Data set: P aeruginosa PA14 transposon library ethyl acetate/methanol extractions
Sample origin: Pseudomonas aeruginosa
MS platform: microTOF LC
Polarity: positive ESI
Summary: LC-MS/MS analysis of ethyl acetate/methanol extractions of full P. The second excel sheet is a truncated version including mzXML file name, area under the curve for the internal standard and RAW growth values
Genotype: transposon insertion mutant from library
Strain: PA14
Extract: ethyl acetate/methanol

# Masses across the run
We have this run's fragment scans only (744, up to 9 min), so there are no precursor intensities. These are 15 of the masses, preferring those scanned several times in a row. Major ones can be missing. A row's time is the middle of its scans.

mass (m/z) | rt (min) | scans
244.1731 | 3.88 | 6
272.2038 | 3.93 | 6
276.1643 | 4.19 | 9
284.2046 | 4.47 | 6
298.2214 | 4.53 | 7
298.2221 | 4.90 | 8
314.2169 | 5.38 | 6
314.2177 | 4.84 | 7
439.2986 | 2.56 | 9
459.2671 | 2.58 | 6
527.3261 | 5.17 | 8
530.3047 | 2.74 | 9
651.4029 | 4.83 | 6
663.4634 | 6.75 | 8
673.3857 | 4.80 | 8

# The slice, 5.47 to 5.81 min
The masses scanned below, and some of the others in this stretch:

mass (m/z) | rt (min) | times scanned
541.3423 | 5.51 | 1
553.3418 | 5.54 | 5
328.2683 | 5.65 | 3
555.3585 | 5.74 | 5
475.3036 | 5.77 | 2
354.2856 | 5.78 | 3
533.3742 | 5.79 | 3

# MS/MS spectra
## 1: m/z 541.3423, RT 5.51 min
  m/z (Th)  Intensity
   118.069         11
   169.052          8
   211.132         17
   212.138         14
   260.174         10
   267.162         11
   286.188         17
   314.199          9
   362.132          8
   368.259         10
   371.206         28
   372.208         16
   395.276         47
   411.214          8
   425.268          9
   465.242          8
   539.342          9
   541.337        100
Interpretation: Ion C27H50NaO9+, likely [M+Na]+ of C27H50O9; structure open. A better scan would help confirm this.
Candidates for C27H50O9 [M+Na]+, with the chance of each: CCCCCCCCC(CC(=O)OC(CCCCCCC)CC(=O)O)OC1OC(C)C(O)C(O)C1O: 0.05 | CCCCCCCCC(CC(=O)O)OC(=O)CC(CCCCCCC)OC1OC(C)C(O)C(O)C1O (in silico): 0.05 | none of these: 0.90
Peaks: 541.337 = C27H50NaO9+ precursor | 395.276 = C21H40NaO5+ | 267.162 = C15H23O4+

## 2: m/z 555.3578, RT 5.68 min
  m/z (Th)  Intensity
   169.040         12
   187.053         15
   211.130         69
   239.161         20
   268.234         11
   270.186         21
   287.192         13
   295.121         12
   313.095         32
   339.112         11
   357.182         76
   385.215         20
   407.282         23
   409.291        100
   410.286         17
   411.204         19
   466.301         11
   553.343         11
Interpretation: Best ion formula, uncertain: C28H52NaO9+. A better scan would help confirm this.

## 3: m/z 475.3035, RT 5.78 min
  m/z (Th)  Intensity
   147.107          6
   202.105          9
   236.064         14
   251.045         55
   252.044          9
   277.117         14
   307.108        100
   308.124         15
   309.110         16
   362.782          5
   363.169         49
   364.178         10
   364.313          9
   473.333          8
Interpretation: Ion C28H44O4P+, likely [M+H]+ of C28H43O4P; structure open. A better scan would help confirm this.
Candidates for C28H43O4P [M+H]+, with the chance of each: bis(2,4-ditert-butylphenyl) hydrogen phosphate, CC(C)(C)c1ccc(OP(=O)(O)Oc2ccc(C(C)(C)C)cc2C(C)(C)C)c(C(C)(C)C)c1: 0.42 | none of these: 0.58
Peaks: 363.169 = C20H28O4P+ | 307.108 = C16H20O4P+ | 251.045 = C12H12O4P+

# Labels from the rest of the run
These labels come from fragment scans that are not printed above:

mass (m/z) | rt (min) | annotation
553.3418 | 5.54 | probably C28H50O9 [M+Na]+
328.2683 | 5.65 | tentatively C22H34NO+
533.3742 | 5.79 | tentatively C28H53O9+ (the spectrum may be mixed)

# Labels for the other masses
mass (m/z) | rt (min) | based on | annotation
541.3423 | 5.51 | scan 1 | probably C27H50O9 [M+Na]+
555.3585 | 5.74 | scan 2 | tentatively C28H52NaO9+
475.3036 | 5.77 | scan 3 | probably C28H43O4P [M+H]+
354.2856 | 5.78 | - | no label